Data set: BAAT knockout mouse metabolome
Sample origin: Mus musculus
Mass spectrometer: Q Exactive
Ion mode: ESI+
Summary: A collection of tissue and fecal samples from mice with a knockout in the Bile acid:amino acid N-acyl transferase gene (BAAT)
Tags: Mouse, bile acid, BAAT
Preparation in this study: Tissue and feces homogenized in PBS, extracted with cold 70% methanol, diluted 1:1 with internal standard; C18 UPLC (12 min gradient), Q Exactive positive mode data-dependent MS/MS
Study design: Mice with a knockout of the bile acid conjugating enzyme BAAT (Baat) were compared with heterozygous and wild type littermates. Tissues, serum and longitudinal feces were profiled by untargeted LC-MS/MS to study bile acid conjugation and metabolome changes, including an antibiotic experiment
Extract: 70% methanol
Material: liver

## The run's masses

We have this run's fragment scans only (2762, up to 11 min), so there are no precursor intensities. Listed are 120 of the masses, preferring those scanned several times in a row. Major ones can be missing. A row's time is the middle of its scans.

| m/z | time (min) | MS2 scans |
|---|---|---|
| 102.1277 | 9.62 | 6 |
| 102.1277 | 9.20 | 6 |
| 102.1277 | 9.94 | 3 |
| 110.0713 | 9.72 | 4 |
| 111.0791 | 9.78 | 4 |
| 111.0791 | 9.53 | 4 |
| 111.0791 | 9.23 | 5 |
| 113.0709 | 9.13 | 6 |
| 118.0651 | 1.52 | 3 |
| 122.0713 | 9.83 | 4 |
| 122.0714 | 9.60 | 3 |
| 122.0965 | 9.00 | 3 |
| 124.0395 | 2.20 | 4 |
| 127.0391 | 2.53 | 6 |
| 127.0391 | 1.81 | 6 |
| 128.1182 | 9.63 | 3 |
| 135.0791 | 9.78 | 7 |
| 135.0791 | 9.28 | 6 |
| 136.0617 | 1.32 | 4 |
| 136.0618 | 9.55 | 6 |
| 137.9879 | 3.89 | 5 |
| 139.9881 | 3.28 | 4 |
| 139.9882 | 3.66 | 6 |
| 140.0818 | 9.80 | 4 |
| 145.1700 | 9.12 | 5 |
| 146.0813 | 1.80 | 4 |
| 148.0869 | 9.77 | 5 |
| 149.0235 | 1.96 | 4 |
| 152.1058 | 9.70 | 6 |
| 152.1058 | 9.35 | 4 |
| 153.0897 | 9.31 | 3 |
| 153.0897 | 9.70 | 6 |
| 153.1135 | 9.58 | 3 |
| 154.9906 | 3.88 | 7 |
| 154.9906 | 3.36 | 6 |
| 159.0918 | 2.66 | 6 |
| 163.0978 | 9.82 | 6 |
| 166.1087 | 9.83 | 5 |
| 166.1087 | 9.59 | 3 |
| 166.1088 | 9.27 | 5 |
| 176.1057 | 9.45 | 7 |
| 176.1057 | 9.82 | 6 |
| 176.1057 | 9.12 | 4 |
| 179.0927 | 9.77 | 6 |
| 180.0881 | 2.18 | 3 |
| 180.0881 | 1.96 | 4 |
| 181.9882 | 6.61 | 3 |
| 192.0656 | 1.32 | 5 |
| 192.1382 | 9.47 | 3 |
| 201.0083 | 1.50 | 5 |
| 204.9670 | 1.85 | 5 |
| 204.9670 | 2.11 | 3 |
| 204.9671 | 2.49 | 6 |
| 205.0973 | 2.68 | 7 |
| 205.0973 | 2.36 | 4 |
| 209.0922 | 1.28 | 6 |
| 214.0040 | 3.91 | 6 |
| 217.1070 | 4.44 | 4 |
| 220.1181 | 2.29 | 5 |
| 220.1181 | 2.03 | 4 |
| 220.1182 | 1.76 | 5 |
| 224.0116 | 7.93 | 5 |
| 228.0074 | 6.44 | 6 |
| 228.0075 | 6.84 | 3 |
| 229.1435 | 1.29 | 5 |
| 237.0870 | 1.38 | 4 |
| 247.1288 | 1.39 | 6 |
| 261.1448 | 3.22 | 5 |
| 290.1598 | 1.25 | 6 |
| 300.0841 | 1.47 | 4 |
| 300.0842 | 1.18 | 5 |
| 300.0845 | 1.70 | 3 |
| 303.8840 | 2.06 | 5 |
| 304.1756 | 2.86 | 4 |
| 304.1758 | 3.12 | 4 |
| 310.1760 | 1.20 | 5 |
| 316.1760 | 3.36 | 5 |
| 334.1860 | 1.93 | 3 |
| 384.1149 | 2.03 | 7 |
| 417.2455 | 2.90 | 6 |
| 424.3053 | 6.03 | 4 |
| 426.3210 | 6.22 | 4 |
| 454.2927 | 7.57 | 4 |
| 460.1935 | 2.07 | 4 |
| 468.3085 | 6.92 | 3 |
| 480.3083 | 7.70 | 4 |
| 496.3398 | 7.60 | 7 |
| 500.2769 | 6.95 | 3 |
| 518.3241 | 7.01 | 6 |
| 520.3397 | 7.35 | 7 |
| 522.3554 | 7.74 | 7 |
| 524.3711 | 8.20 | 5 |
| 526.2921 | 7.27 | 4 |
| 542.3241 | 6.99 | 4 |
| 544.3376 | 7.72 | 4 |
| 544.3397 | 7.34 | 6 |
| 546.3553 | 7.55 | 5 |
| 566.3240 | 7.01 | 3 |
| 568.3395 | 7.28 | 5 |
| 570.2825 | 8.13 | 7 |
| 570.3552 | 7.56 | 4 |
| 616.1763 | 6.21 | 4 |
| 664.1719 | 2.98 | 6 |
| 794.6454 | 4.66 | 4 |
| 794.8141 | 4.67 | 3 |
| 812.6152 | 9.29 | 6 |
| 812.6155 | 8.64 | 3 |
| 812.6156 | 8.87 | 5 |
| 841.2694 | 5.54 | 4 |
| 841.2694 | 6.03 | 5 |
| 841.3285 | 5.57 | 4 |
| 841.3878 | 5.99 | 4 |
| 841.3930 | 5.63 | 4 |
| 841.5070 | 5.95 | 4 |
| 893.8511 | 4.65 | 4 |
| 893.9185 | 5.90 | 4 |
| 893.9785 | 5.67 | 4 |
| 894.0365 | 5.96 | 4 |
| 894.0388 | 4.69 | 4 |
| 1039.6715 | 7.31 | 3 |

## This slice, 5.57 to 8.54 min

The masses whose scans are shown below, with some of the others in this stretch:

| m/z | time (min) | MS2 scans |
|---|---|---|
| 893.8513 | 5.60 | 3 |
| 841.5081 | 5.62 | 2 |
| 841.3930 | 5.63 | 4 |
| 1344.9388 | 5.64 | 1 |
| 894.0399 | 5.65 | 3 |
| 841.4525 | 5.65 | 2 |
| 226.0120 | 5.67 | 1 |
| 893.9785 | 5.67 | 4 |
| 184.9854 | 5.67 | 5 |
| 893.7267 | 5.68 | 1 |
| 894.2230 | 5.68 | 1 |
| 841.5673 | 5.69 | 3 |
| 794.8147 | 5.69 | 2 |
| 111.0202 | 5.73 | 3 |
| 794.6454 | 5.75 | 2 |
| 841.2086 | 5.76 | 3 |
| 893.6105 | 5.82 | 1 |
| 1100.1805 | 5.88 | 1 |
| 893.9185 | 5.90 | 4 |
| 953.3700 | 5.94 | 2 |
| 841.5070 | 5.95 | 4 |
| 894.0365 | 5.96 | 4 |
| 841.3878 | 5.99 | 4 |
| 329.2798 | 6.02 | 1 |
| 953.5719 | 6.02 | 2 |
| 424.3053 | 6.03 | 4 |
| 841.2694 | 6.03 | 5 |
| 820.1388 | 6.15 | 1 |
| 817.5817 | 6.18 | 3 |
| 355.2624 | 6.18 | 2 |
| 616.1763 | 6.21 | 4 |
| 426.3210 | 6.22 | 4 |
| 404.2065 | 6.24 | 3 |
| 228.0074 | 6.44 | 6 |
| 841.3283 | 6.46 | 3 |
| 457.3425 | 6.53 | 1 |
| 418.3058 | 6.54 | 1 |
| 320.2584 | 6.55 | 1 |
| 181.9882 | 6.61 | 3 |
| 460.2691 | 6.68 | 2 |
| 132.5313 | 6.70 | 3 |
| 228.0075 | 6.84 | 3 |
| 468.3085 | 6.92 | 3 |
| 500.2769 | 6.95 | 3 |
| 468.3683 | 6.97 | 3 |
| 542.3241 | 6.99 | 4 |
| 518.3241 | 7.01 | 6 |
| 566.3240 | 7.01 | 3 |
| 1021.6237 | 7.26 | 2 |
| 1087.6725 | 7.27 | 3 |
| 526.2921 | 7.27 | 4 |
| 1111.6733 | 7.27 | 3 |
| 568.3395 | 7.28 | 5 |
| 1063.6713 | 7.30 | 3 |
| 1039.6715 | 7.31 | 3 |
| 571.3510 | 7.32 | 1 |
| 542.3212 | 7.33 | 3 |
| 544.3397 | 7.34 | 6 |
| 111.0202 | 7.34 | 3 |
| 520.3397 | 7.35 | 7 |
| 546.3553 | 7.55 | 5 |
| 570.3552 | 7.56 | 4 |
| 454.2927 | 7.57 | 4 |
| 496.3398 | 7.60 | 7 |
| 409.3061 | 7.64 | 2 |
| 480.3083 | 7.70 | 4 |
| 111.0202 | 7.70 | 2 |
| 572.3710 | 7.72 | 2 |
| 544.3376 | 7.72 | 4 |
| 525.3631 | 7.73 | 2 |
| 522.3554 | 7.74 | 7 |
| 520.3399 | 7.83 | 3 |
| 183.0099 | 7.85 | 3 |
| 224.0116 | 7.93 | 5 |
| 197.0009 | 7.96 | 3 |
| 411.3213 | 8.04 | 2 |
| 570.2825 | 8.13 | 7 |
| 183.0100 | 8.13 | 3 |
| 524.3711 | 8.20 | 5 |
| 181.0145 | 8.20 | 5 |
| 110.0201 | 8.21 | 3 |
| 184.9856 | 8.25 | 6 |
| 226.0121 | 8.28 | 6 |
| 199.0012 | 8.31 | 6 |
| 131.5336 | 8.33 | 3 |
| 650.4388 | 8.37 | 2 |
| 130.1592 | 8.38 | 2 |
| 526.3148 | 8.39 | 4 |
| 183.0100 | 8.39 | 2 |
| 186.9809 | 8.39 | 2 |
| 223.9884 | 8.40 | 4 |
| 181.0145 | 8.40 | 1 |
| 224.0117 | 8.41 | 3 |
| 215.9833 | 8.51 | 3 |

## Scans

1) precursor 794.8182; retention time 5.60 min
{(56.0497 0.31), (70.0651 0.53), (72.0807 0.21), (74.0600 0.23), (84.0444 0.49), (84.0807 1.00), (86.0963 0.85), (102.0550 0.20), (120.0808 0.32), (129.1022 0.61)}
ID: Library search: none. No confident formula. Small ions: 102.0550 C4H8NO2+, 86.0963 C5H12N+, 84.0807 C5H10N+, 84.0444 C4H6NO+, 74.0600 C3H8NO+, 72.0807 C4H10N+, 70.0651 C4H8N+, 56.0497 C3H6N+. Often a marker: 86.0963 (leucine or isoleucine immonium), 84.0807 (lysine or pipecolate immonium), 84.0444 (glutamate or glutamine fragment); isomers are possible.

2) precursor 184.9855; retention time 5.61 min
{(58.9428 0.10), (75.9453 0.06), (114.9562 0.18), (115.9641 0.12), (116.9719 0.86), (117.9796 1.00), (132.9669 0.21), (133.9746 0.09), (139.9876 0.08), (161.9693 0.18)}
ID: Reads as inorganic or metal-containing ion. Confidence 0.80.

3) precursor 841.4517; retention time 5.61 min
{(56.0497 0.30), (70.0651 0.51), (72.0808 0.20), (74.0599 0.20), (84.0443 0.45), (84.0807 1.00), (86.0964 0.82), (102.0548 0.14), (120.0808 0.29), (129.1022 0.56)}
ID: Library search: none. No confident formula. Small ions: 102.0548 C4H8NO2+, 86.0964 C5H12N+, 84.0807 C5H10N+, 84.0443 C4H6NO+, 74.0599 C3H8NO+, 72.0808 C4H10N+, 70.0651 C4H8N+, 56.0497 C3H6N+. Often a marker: 86.0964 (leucine or isoleucine immonium), 84.0807 (lysine or pipecolate immonium), 84.0443 (glutamate or glutamine fragment); isomers are possible.

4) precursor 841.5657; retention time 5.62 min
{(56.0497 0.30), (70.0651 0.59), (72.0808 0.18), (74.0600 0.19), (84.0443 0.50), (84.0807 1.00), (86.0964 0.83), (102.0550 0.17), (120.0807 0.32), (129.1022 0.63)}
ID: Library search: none. No confident formula. Small ions: 102.0550 C4H8NO2+, 86.0964 C5H12N+, 84.0807 C5H10N+, 84.0443 C4H6NO+, 74.0600 C3H8NO+, 72.0808 C4H10N+, 70.0651 C4H8N+, 56.0497 C3H6N+. Often a marker: 86.0964 (leucine or isoleucine immonium), 84.0807 (lysine or pipecolate immonium), 84.0443 (glutamate or glutamine fragment); isomers are possible.

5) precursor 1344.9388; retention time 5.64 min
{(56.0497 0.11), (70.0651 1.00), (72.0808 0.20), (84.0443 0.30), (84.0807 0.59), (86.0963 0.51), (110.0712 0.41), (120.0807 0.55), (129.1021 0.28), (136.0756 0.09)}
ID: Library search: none. No confident formula. Small ions: 110.0712 C5H8N3+, 86.0963 C5H12N+, 84.0807 C5H10N+, 84.0443 C4H6NO+, 72.0808 C4H10N+, 70.0651 C4H8N+, 56.0497 C3H6N+. Often a marker: 110.0712 (histidine immonium), 86.0963 (leucine or isoleucine immonium), 84.0807 (lysine or pipecolate immonium); isomers are possible.

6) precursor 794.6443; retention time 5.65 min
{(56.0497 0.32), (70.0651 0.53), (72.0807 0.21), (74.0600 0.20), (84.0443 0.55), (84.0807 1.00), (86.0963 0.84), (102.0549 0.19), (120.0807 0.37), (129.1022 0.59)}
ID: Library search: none. No confident formula. Small ions: 102.0549 C4H8NO2+, 86.0963 C5H12N+, 84.0807 C5H10N+, 84.0443 C4H6NO+, 74.0600 C3H8NO+, 72.0807 C4H10N+, 70.0651 C4H8N+, 56.0497 C3H6N+. Often a marker: 86.0963 (leucine or isoleucine immonium), 84.0807 (lysine or pipecolate immonium), 84.0443 (glutamate or glutamine fragment); isomers are possible.

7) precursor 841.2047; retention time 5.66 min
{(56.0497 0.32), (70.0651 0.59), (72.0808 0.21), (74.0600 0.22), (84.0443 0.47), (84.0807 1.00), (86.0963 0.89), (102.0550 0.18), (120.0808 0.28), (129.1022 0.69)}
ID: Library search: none. No confident formula. Small ions: 102.0550 C4H8NO2+, 86.0963 C5H12N+, 84.0807 C5H10N+, 84.0443 C4H6NO+, 74.0600 C3H8NO+, 72.0808 C4H10N+, 70.0651 C4H8N+, 56.0497 C3H6N+. Often a marker: 86.0963 (leucine or isoleucine immonium), 84.0807 (lysine or pipecolate immonium), 84.0443 (glutamate or glutamine fragment); isomers are possible.

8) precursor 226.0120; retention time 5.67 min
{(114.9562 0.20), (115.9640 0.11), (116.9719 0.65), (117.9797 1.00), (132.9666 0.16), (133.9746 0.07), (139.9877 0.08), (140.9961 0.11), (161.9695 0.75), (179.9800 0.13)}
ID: Reads as inorganic or metal-containing ion. Confidence 0.80.

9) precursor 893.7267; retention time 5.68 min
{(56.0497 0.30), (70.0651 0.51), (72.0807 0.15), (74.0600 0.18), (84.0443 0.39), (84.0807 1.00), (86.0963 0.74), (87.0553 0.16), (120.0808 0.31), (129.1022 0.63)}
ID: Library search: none. No confident formula. Small ions: 87.0553 C3H7N2O+, 86.0963 C5H12N+, 84.0807 C5H10N+, 84.0443 C4H6NO+, 74.0600 C3H8NO+, 72.0807 C4H10N+, 70.0651 C4H8N+, 56.0497 C3H6N+. Often a marker: 86.0963 (leucine or isoleucine immonium), 84.0807 (lysine or pipecolate immonium), 84.0443 (glutamate or glutamine fragment); isomers are possible.

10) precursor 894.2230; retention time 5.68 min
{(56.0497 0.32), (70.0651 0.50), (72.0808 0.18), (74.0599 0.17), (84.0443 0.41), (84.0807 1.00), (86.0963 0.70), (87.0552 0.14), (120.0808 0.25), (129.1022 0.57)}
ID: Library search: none. No confident formula. Small ions: 87.0552 C3H7N2O+, 86.0963 C5H12N+, 84.0807 C5H10N+, 84.0443 C4H6NO+, 74.0599 C3H8NO+, 72.0808 C4H10N+, 70.0651 C4H8N+, 56.0497 C3H6N+. Often a marker: 86.0963 (leucine or isoleucine immonium), 84.0807 (lysine or pipecolate immonium), 84.0443 (glutamate or glutamine fragment); isomers are possible.

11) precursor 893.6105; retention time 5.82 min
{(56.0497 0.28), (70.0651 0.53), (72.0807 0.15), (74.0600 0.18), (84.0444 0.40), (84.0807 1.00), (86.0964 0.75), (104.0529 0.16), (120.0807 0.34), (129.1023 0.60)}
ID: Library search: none. No confident formula. Small ions: 86.0964 C5H12N+, 84.0807 C5H10N+, 84.0444 C4H6NO+, 74.0600 C3H8NO+, 72.0807 C4H10N+, 70.0651 C4H8N+, 56.0497 C3H6N+. Often a marker: 86.0964 (leucine or isoleucine immonium), 84.0807 (lysine or pipecolate immonium), 84.0444 (glutamate or glutamine fragment); isomers are possible.

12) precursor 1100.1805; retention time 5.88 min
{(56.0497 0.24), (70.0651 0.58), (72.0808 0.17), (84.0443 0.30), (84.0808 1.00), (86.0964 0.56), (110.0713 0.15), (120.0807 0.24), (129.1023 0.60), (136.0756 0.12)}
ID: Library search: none. No confident formula. Small ions: 110.0713 C5H8N3+, 86.0964 C5H12N+, 84.0808 C5H10N+, 84.0443 C4H6NO+, 72.0808 C4H10N+, 70.0651 C4H8N+, 56.0497 C3H6N+. Often a marker: 110.0713 (histidine immonium), 86.0964 (leucine or isoleucine immonium), 84.0808 (lysine or pipecolate immonium); isomers are possible.

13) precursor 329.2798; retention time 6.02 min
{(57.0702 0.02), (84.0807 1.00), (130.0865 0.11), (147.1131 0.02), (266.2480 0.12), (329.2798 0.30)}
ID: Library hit: Lauroyl Lysine; C18H36N2O3; [M+H]+; CCCCCCCCCCCC(=O)NCCCCC(N)C(=O)O. The spectrum does not separate it from Lys-C12:0.
Peak assignments:
  84.0807: C5H10N+
  130.0865: C6H12NO2+ loss of C12H25NO
  147.1131: C6H15N2O2+ loss of C12H22O
  266.2480: C17H32NO+ loss of CH5NO2
  329.2798: C18H37N2O3+ precursor

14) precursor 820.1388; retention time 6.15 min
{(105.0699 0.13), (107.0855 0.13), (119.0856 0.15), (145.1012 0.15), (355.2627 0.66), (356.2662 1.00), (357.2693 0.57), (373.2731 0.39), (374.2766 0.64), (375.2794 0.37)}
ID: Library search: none. No confident formula. Small ions: 145.1012 C11H13+, 119.0856 C9H11+, 107.0855 C8H11+, 105.0699 C8H9+.

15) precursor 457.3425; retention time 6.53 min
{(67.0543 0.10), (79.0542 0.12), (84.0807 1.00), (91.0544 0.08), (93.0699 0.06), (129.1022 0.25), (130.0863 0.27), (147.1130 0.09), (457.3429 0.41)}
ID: Level 3: C28H44N2O3 | [M+H]+ | FA 22:6 amide of lysine or isomer. Class: N-acyl amide.
Peak assignments:
  67.0543: C5H7+
  79.0542: C6H7+
  84.0807: C5H10N+
  91.0544: C7H7+
  93.0699: C7H9+
  130.0863: C6H12NO2+
  147.1130: C6H15N2O2+
  457.3429: C28H45N2O3+ precursor

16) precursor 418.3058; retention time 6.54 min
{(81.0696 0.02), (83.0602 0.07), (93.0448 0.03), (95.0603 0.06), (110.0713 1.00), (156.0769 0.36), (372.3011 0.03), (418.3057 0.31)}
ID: C24H40N3O3+; most likely C24H39N3O3 as [M+H]+. No structure assigned. Confidence 0.99. Likely class: Carboxylic acids and derivatives.
Peak assignments:
  83.0602: C4H7N2+
  95.0603: C5H7N2+
  110.0713: C5H8N3+
  156.0769: C6H10N3O2+
  418.3057: C24H40N3O3+ precursor

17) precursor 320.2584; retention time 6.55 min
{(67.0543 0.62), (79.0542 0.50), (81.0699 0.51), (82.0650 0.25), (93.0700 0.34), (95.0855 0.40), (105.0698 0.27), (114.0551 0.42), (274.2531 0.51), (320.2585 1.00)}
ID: The ion is C20H34NO2+. Confidence 1.00.
Chance of each structure for C20H33NO2 [M+H]+:
  2-aminoicosa-5,8,11,14-tetraenoic acid, CCCCCC=CCC=CCC=CCC=CCCC(N)C(=O)O (12%)
  something else (88%)
Peak assignments:
  67.0543: C5H7+
  79.0542: C6H7+
  81.0699: C6H9+
  82.0650: C5H8N+
  93.0700: C7H9+
  95.0855: C7H11+
  105.0698: C8H9+
  114.0551: C5H8NO2+
  274.2531: C19H32N+ loss of CH2O2
  320.2585: C20H34NO2+ precursor

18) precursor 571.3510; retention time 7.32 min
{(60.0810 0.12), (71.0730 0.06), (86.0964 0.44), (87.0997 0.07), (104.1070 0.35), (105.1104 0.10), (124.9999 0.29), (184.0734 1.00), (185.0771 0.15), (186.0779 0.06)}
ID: Formula C29H51N2O7P ([M+H]+), rings plus double bonds: 6. No structure assigned.
Peak assignments:
  60.0810: C3H10N+
  86.0964: C5H12N+
  104.1070: C5H14NO+
  124.9999: C2H6O4P+
  184.0734: C5H15NO4P+

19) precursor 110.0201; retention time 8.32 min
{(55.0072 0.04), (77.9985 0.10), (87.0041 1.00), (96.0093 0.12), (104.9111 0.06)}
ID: Reads as inorganic or metal-containing ion. A better scan would help confirm this. Confidence 0.90.

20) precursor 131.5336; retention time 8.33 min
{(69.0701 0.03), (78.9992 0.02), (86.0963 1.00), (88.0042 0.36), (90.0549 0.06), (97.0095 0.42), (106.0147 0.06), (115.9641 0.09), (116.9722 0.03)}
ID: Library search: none. No confident formula.

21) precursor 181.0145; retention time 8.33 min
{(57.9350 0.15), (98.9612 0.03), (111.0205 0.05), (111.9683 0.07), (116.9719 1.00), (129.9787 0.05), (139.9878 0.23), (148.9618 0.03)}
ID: Reads as inorganic or metal-containing ion. Confidence 0.80.

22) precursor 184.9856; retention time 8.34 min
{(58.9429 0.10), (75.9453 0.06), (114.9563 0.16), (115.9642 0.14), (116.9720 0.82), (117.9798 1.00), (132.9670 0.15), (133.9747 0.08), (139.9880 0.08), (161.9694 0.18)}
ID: Reads as inorganic or metal-containing ion. Confidence 0.80.

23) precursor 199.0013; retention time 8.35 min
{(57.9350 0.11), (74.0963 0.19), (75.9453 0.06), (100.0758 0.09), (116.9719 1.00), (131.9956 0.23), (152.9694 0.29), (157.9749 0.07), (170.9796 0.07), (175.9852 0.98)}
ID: Reads as inorganic or metal-containing ion. Confidence 0.80.

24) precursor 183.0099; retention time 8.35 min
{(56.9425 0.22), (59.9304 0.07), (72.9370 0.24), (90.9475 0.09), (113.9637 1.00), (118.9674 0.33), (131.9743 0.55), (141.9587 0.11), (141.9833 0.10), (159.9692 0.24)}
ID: Reads as inorganic or metal-containing ion. Confidence 0.80.

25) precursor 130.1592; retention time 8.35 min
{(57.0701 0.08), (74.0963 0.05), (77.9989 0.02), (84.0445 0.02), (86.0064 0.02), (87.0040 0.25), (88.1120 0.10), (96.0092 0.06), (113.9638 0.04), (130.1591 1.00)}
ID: The ion is C8H20N+. May be an in-source fragment.

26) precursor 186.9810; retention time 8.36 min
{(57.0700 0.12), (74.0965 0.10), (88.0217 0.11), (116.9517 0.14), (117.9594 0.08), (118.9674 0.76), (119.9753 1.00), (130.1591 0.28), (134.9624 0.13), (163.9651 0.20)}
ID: Reads as inorganic or metal-containing ion. Confidence 0.80.

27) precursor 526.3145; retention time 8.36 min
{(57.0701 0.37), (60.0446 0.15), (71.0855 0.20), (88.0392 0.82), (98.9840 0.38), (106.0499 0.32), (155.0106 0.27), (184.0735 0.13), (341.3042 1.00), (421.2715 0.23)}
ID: Tentatively the lipid LPS 18:0 (C24H48NO9P, [M+H]+). Confidence 0.68.
Peak assignments:
  57.0701: C4H9+
  60.0446: C2H6NO+
  71.0855: C5H11+
  88.0392: C3H6NO2+
  98.9840: H4O4P+
  106.0499: C3H8NO3+
  155.0106: C3H8O5P+
  184.0735: C5H15NO4P+
  341.3042: C21H41O3+ loss of C3H8NO6P
  421.2715: C21H42O6P+ loss of C3H7NO3

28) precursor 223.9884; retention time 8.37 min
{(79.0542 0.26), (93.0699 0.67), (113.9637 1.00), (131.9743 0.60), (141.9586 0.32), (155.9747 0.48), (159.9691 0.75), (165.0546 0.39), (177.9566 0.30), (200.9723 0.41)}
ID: Reads as inorganic or metal-containing ion. Confidence 0.80.

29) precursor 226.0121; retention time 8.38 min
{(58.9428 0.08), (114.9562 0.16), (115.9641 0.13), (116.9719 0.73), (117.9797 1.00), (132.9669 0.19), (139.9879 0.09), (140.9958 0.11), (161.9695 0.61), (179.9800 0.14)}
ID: Reads as inorganic or metal-containing ion. Confidence 0.80.

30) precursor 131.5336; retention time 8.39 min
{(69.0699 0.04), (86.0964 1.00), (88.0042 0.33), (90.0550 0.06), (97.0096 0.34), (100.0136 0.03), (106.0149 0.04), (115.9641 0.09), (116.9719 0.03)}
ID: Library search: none. No confident formula.

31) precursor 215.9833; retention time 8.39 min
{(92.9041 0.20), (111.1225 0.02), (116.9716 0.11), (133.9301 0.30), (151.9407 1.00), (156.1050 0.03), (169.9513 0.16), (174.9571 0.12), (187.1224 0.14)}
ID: Reads as inorganic or metal-containing ion. Confidence 0.80.

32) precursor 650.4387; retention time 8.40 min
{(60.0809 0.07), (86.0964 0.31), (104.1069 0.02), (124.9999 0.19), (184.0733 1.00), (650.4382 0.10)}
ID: Probably PC 25:1;O, C33H65NO9P, as [M]+. Confidence 0.70.
Peak assignments:
  60.0809: C3H10N+
  86.0964: C5H12N+
  124.9999: C2H6O4P+
  184.0733: C5H15NO4P+
  650.4382: C33H65NO9P+ precursor

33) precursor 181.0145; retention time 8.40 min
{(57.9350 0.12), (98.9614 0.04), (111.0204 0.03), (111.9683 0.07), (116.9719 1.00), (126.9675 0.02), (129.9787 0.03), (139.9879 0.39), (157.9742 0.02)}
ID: Reads as inorganic or metal-containing ion. Confidence 0.80.

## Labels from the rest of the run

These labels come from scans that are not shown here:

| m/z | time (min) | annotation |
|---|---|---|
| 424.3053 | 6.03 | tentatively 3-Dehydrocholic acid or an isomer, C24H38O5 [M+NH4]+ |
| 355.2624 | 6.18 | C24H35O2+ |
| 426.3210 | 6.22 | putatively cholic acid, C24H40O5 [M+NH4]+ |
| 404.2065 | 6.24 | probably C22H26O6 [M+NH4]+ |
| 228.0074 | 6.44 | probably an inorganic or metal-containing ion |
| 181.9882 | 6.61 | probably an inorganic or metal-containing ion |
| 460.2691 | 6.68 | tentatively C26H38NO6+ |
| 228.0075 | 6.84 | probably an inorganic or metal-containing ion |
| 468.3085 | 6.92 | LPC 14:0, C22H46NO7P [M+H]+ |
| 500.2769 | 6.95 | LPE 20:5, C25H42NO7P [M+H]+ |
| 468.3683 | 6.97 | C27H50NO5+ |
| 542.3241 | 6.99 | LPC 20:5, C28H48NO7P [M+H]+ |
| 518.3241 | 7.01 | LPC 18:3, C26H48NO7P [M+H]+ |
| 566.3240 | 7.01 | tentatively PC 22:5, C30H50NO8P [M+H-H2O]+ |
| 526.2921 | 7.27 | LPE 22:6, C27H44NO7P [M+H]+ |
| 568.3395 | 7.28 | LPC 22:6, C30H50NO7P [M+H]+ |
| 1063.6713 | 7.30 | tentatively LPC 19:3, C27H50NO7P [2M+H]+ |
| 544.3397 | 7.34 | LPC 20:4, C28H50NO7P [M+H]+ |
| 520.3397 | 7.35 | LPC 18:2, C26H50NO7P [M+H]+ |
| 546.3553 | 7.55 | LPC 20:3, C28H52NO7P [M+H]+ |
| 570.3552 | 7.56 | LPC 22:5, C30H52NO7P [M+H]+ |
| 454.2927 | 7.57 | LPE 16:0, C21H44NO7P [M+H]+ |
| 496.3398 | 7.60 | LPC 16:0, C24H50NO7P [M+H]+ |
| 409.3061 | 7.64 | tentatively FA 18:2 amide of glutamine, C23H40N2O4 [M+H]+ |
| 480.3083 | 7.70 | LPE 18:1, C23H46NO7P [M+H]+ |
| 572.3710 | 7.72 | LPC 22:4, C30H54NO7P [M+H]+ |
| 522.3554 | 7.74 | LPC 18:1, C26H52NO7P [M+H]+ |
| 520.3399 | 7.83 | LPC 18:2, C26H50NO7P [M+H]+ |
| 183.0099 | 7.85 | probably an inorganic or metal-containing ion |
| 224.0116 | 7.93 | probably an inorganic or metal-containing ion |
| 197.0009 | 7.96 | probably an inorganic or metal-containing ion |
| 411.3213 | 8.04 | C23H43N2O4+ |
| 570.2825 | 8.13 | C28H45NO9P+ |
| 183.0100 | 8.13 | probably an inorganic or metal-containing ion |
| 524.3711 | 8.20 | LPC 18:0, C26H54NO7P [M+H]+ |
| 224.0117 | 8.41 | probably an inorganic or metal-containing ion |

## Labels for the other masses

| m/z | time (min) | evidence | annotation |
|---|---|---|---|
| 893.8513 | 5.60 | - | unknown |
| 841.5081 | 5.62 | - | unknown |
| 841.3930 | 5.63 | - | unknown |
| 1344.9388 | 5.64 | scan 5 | unknown |
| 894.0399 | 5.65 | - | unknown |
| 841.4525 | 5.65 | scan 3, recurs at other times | unknown (perhaps background, or a peak's tail) |
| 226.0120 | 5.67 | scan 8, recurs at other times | probably an inorganic or metal-containing ion (perhaps background, or a peak's tail) |
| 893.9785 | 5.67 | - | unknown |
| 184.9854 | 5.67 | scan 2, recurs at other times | probably an inorganic or metal-containing ion (perhaps background, or a peak's tail) |
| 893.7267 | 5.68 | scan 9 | unknown |
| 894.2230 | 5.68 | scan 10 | unknown |
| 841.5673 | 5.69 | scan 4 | unknown |
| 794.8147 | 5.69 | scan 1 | unknown |
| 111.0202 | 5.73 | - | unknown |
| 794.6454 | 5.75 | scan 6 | unknown |
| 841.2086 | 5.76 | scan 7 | unknown |
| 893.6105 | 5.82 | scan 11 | unknown |
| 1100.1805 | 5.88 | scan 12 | unknown |
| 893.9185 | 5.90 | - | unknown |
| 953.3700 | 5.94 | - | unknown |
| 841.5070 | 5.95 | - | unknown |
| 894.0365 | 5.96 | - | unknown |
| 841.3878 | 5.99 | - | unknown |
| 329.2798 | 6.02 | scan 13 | putatively Lauroyl Lysine or an isomer, C18H36N2O3 [M+H]+ |
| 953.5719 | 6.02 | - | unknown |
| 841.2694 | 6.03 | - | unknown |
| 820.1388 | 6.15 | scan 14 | unknown |
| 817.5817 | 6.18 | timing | probably [2M+H]+ of the molecule that gives 426.3210 (putatively cholic acid) |
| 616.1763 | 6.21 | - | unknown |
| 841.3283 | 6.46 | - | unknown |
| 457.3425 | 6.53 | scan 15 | tentatively FA 22:6 amide of lysine or an isomer, C28H44N2O3 [M+H]+ |
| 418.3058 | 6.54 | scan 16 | probably C24H39N3O3 [M+H]+ |
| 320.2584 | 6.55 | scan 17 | C20H34NO2+ |
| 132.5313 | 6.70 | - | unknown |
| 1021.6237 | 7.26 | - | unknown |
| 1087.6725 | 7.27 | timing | probably [2M+H]+ of the molecule that gives 544.3397 (LPC 20:4) |
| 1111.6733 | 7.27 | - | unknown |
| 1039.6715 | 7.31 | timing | probably [2M+H]+ of the molecule that gives 520.3397 (LPC 18:2) |
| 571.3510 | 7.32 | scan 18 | probably C29H51N2O7P [M+H]+ |
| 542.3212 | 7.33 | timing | probably [M+Na]+ of the molecule that gives 520.3397 (LPC 18:2) |
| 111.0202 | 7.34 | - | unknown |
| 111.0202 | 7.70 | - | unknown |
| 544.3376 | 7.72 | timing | probably [M+Na]+ of the molecule that gives 522.3554 (LPC 18:1) |
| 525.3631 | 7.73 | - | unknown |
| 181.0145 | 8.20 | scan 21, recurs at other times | probably an inorganic or metal-containing ion (perhaps background, or a peak's tail) |
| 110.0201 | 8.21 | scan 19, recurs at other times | probably an inorganic or metal-containing ion (perhaps background, or a peak's tail) |
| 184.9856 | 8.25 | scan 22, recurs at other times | probably an inorganic or metal-containing ion (perhaps background, or a peak's tail) |
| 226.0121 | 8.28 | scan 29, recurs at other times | probably an inorganic or metal-containing ion (perhaps background, or a peak's tail) |
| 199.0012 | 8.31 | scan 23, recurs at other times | probably an inorganic or metal-containing ion (perhaps background, or a peak's tail) |
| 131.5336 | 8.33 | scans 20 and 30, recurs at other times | unknown (perhaps background, or a peak's tail) |
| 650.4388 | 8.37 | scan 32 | likely PC 25:1;O, C33H65NO9P [M]+ |
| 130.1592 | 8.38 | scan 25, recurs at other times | probably C8H20N+ (perhaps background, or a peak's tail) |
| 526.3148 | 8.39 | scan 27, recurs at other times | tentatively LPS 18:0, C24H48NO9P [M+H]+ (perhaps background, or a peak's tail) |
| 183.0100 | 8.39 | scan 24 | probably an inorganic or metal-containing ion |
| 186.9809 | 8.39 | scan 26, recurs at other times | probably an inorganic or metal-containing ion (perhaps background, or a peak's tail) |
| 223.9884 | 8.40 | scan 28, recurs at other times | probably an inorganic or metal-containing ion (perhaps background, or a peak's tail) |
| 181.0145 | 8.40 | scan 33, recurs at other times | probably an inorganic or metal-containing ion (perhaps background, or a peak's tail) |
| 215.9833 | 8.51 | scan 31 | probably an inorganic or metal-containing ion |

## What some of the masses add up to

- At 6.22 min, 2 masses probably come from one molecule, putatively cholic acid (C24H40O5): 426.3210 [M+NH4]+ and 817.5817 [2M+H]+.
- At 7.34 min, 2 masses probably come from one molecule, LPC 20:4 (C28H50NO7P): 544.3397 [M+H]+ and 1087.6725 [2M+H]+.
- At 7.35 min, 3 masses probably come from one molecule, LPC 18:2 (C26H50NO7P): 520.3397 [M+H]+, 542.3212 [M+Na]+ and 1039.6715 [2M+H]+.
- At 7.74 min, 2 masses probably come from one molecule, LPC 18:1 (C26H52NO7P): 522.3554 [M+H]+ and 544.3376 [M+Na]+.